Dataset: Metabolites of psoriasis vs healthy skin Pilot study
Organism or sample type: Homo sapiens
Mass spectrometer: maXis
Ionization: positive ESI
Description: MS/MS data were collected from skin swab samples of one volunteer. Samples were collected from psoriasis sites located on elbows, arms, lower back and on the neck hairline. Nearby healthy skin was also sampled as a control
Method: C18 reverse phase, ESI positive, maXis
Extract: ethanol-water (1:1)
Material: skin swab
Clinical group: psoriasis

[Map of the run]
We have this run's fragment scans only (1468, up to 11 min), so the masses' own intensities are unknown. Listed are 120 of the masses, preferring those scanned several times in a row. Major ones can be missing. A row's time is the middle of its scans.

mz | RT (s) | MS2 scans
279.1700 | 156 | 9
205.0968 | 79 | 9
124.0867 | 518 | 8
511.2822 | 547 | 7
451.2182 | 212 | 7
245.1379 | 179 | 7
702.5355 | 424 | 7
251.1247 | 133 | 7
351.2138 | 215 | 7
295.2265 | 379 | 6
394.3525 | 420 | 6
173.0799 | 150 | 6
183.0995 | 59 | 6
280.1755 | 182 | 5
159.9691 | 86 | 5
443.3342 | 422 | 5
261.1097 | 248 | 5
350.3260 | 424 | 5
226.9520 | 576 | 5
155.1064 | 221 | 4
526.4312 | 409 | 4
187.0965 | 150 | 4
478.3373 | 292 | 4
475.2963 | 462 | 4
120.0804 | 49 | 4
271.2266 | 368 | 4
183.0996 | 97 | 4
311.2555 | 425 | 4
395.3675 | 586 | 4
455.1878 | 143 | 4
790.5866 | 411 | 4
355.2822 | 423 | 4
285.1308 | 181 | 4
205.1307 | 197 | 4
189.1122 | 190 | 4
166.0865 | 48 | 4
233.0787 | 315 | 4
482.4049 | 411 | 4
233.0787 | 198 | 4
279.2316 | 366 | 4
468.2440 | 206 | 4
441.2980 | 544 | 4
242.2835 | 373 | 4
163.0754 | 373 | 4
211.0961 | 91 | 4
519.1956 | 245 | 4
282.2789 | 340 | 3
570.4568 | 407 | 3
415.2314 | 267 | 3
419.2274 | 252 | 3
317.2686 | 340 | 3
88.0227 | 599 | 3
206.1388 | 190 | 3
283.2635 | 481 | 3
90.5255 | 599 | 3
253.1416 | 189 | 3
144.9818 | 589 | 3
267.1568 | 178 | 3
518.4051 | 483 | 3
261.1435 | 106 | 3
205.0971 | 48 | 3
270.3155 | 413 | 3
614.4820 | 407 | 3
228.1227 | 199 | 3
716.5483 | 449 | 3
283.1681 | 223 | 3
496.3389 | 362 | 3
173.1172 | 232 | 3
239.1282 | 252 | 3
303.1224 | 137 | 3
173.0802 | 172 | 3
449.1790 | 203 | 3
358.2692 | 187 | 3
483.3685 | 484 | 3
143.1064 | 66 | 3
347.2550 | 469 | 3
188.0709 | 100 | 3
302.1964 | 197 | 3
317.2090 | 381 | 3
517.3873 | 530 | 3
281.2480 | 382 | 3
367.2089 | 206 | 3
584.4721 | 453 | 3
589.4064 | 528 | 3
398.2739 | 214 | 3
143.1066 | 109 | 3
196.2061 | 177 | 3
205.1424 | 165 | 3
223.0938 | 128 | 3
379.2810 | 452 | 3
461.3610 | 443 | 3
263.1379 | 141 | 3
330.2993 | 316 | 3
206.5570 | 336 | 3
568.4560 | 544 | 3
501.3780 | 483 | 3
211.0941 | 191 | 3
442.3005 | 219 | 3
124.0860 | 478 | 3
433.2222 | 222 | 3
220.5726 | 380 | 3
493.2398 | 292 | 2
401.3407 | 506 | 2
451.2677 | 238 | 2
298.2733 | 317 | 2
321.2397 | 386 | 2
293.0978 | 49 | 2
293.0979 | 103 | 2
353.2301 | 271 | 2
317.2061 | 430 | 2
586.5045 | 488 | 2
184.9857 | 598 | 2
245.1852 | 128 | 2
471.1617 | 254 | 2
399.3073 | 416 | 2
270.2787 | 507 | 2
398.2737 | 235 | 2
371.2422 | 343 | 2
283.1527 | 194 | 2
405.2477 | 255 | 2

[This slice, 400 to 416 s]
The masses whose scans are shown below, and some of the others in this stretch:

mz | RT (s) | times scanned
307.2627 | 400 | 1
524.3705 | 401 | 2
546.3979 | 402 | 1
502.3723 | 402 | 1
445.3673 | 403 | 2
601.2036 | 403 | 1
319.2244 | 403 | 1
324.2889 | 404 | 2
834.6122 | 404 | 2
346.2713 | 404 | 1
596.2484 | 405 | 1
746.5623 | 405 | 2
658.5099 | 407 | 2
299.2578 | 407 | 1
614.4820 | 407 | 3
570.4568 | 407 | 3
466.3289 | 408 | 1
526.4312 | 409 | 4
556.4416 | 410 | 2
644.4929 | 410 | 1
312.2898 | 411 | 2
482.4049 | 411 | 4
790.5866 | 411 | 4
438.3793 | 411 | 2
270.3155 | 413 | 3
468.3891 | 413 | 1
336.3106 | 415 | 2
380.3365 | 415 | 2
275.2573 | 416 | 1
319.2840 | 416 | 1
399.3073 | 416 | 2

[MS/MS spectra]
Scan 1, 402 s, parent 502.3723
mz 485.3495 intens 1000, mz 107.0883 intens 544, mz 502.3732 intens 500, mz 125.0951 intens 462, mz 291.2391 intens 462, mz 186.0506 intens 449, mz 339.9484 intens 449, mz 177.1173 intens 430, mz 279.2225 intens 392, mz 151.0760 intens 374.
Best ion formula, uncertain: C27H52NO7+. This scan alone may not settle the call.

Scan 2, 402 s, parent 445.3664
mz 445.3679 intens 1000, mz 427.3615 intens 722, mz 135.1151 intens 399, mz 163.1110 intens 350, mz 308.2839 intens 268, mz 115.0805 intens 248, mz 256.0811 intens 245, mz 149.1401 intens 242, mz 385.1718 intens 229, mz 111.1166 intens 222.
Best ion formula, uncertain: C29H49O3+. This scan alone may not settle the call. Much of the strong signal is not assigned to this ion.

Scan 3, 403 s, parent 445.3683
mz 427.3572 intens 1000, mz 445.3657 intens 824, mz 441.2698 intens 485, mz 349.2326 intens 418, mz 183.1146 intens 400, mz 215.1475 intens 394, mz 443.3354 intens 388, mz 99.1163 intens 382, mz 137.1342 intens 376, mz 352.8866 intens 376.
Composition C29H49O3+; not identified further. Much of the strong signal is not assigned to this ion.

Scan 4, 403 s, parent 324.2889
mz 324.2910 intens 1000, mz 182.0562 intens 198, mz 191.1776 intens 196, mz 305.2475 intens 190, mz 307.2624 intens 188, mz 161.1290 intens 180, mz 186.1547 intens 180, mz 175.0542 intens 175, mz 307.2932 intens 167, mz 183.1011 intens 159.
Best ion formula, uncertain: C20H38NO2+. This scan alone may not settle the call.

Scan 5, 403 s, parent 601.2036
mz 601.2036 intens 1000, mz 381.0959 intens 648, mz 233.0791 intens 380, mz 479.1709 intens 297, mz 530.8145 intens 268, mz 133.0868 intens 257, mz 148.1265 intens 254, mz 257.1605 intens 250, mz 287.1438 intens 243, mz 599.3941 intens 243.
No confident formula. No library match.

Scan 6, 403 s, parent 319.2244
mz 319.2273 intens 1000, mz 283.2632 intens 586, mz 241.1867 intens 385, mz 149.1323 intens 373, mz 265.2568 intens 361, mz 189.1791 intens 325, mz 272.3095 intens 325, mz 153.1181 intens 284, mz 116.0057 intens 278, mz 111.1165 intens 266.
By mass alone: 149.1323 C11H17+, 111.1165 C8H15+. No confident formula. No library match.

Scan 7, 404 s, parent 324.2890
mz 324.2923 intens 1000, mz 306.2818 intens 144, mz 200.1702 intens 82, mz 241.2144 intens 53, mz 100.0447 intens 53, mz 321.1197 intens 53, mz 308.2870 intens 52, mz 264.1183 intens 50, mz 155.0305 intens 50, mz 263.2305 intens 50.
No confident formula. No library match.

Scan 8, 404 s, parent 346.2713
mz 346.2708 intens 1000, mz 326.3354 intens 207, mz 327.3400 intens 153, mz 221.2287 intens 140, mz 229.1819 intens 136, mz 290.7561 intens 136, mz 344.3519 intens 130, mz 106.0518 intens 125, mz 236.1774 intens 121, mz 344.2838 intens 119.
Best ion formula, uncertain: C20H37NNaO2+. This ion alone may not settle the call.

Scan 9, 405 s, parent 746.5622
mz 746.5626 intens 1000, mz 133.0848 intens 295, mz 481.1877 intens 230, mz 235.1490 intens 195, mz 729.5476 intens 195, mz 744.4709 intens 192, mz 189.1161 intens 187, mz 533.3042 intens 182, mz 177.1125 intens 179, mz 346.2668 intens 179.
Best ion formula, uncertain: C37H80NO13+. This spectrum alone may not be enough to confirm it.

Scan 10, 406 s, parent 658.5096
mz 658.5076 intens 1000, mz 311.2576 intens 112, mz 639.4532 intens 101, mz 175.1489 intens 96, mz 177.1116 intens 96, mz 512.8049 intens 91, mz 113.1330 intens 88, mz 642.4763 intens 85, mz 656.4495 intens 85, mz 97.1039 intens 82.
Best ion formula, uncertain: C33H72NO11+. This scan alone may not settle the call.

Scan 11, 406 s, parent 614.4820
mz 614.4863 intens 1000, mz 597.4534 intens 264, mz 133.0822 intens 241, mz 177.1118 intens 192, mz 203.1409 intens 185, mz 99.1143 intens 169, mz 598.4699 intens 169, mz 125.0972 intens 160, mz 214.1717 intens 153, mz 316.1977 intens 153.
Best ion formula, uncertain: C31H68NO10+. This scan alone may not settle the call.

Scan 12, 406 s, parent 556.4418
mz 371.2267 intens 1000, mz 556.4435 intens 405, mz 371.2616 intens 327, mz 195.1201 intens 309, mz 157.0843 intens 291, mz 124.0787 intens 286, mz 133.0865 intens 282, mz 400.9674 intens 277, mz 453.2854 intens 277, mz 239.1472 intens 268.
C28H62NO9+; most likely C28H58O9 as [M+NH4]+. No structure assigned.

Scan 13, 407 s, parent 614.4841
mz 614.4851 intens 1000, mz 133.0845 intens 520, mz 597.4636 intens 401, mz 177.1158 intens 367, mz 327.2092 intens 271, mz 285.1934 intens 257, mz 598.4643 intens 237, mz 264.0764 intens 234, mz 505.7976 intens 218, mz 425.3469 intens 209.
Best ion formula, uncertain: C31H68NO10+. This scan alone may not settle the call.

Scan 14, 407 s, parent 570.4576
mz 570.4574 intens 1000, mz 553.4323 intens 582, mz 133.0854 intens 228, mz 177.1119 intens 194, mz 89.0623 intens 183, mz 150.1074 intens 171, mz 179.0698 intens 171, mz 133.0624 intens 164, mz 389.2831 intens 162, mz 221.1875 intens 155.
Best ion formula, uncertain: C29H64NO9+. This spectrum alone may not be enough to confirm it. Much of the strong signal is not assigned to this ion.

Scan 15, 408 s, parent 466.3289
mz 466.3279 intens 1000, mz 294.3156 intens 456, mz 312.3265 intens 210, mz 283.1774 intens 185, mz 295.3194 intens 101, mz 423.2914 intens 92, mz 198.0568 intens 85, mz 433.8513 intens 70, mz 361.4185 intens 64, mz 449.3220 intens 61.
Composition C23H49NO6P+; not identified further.

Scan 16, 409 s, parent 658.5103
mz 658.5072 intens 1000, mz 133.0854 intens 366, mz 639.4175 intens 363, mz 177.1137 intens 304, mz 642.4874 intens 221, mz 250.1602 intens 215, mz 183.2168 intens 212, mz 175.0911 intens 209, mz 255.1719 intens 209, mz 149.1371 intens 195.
Best ion formula, uncertain: C33H72NO11+. This scan alone may not settle the call.

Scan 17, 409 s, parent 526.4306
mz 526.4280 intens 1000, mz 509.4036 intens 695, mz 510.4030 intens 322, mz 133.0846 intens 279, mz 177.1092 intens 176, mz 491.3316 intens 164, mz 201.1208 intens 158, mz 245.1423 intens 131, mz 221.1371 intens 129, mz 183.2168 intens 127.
Neutral losses: NH3 to 509.4036. No confident formula. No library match.

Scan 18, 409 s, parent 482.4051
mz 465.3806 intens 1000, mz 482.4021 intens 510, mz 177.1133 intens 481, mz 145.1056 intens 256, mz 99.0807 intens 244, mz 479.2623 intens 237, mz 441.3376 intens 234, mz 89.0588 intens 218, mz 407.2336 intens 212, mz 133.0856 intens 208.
Best ion formula, uncertain: C25H56NO7+. This scan alone may not settle the call.

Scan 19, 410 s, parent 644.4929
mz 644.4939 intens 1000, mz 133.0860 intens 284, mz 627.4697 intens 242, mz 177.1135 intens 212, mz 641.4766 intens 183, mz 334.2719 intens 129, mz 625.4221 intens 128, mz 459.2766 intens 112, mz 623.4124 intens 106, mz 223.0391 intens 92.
Best ion formula, uncertain: C32H70NO11+. This scan alone may not settle the call.

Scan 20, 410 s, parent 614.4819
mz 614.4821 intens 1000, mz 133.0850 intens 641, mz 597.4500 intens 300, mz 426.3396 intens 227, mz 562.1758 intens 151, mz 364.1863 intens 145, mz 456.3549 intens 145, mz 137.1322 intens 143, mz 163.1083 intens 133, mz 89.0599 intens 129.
Best ion formula, uncertain: C31H68NO10+. This scan alone may not settle the call.

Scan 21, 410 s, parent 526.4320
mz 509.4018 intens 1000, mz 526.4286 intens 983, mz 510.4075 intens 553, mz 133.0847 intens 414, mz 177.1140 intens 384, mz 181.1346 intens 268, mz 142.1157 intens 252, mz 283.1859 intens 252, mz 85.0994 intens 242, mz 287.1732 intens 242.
Best ion formula, uncertain: C27H60NO8+. This spectrum alone may not be enough to confirm it.

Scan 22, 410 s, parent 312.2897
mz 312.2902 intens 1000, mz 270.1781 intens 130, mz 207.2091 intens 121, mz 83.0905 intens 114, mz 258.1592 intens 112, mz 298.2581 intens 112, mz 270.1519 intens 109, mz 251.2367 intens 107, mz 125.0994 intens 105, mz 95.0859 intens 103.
Best ion formula, uncertain: C19H38NO2+.

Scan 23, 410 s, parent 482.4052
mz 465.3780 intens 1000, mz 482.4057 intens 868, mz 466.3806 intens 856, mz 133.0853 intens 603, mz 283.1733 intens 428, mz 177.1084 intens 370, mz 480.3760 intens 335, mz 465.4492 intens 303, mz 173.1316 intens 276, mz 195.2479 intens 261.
Best ion formula, uncertain: C25H56NO7+. This scan alone may not settle the call.

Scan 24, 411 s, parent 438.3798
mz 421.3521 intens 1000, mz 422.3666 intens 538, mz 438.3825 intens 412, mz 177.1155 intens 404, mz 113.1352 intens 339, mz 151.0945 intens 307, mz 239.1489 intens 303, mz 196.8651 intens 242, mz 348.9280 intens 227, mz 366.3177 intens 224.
Best ion formula, uncertain: C23H52NO6+. This scan alone may not settle the call. Much of the strong signal is not assigned to this ion.

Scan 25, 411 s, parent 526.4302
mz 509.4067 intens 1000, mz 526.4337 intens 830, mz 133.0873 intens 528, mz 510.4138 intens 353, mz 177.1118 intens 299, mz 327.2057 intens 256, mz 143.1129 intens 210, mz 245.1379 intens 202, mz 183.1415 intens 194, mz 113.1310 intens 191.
No confident formula. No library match.

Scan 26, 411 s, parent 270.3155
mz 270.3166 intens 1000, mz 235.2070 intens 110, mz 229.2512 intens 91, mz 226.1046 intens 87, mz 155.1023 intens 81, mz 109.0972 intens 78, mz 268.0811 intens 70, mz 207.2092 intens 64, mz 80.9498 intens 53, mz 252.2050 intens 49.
Best ion formula, uncertain: C18H40N+.

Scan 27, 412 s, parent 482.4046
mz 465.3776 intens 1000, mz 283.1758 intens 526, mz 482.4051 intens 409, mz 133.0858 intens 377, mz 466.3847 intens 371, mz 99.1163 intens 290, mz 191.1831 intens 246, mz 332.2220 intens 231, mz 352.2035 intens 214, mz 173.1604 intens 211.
Best ion formula, uncertain: C25H56NO7+. This spectrum alone may not be enough to confirm it.

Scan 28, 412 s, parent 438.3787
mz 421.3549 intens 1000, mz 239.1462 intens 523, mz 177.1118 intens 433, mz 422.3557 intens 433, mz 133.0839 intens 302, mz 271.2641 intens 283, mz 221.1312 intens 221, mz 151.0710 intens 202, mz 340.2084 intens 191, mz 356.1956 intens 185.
Best ion formula, uncertain: C23H52NO6+. This scan alone may not settle the call. Much of the strong signal is not assigned to this ion.

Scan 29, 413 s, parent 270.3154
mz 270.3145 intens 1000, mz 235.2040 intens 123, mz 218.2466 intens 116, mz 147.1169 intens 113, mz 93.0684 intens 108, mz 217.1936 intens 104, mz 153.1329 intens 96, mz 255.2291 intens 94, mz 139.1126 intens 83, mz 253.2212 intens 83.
Best ion formula, uncertain: C18H40N+. This scan alone may not settle the call.

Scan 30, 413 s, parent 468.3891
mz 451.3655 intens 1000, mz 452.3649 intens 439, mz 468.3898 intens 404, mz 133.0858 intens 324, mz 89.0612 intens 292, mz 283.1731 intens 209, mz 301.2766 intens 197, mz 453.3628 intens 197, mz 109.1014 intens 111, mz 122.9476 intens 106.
Best ion formula, uncertain: C24H54NO7+. This scan alone may not settle the call.

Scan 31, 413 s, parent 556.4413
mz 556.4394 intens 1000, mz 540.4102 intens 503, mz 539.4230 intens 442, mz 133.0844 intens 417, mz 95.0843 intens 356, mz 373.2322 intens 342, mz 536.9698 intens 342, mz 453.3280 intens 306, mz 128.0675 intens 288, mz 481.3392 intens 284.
Best ion formula, uncertain: C28H62NO9+. This scan alone may not settle the call. Much of the strong signal is not assigned to this ion.

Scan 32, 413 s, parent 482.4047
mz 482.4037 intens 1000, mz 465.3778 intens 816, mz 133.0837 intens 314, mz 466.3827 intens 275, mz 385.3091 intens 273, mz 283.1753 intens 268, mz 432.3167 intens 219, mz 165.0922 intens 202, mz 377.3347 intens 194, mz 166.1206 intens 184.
Best ion formula, uncertain: C25H56NO7+. This scan alone may not settle the call. Much of the strong signal is not assigned to this ion.

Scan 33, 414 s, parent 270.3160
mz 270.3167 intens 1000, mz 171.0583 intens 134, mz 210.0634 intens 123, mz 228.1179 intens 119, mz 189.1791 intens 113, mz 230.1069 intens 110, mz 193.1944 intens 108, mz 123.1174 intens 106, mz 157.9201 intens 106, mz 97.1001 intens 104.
Best ion formula, uncertain: C18H40N+.

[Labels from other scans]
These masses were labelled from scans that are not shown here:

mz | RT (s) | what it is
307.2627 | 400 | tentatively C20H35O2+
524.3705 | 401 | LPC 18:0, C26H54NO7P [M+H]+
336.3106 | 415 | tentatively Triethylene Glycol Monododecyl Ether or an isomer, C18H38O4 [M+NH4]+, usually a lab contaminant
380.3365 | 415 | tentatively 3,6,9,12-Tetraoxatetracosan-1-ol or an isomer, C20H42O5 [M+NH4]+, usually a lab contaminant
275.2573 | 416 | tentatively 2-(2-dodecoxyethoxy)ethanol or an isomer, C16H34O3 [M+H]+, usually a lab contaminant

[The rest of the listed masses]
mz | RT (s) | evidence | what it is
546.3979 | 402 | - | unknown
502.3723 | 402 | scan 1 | tentatively C27H52NO7+
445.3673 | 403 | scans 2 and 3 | tentatively C29H49O3+ (the spectrum may be mixed)
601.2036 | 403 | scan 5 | unknown
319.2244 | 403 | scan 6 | unknown
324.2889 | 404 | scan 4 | tentatively C20H38NO2+
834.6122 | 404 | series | probably a PEG-type polymer or detergent, one of a series with steps of C2H4O
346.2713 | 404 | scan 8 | tentatively C20H37NNaO2+
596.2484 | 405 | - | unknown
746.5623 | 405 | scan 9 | tentatively C37H80NO13+, in a PEG-type series, so probably a contaminant
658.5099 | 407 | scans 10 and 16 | tentatively C33H72NO11+, in a PEG-type series, so probably a contaminant
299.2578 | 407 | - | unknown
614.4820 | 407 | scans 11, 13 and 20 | tentatively C31H68NO10+, in a PEG-type series, so probably a contaminant
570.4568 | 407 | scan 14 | tentatively C29H64NO9+ (the spectrum may be mixed), in a PEG-type series, so probably a contaminant
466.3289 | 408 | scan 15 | probably C23H49NO6P+
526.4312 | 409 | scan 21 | tentatively C27H60NO8+, in a PEG-type series, so probably a contaminant
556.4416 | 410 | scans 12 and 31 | probably C28H58O9 [M+NH4]+
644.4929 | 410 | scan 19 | tentatively C32H70NO11+
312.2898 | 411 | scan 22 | tentatively C19H38NO2+
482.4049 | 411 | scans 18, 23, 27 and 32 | tentatively C25H56NO7+, in a PEG-type series, so probably a contaminant
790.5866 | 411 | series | probably a PEG-type polymer or detergent, one of a series with steps of C2H4O
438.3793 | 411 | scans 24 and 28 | tentatively C23H52NO6+ (the spectrum may be mixed), in a PEG-type series, so probably a contaminant
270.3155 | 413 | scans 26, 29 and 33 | tentatively C18H40N+
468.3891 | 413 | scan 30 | tentatively C24H54NO7+
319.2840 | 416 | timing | probably [M+H]+ of the molecule that gives 336.3106 (tentatively Triethylene Glycol Monododecyl Ether or an isomer), usually a lab contaminant
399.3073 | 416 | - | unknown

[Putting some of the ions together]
- At 415 s, 2 masses probably come from one molecule, tentatively Triethylene Glycol Monododecyl Ether or an isomer (C18H38O4), usually a lab contaminant: 336.3106 [M+NH4]+ and 319.2840 [M+H]+.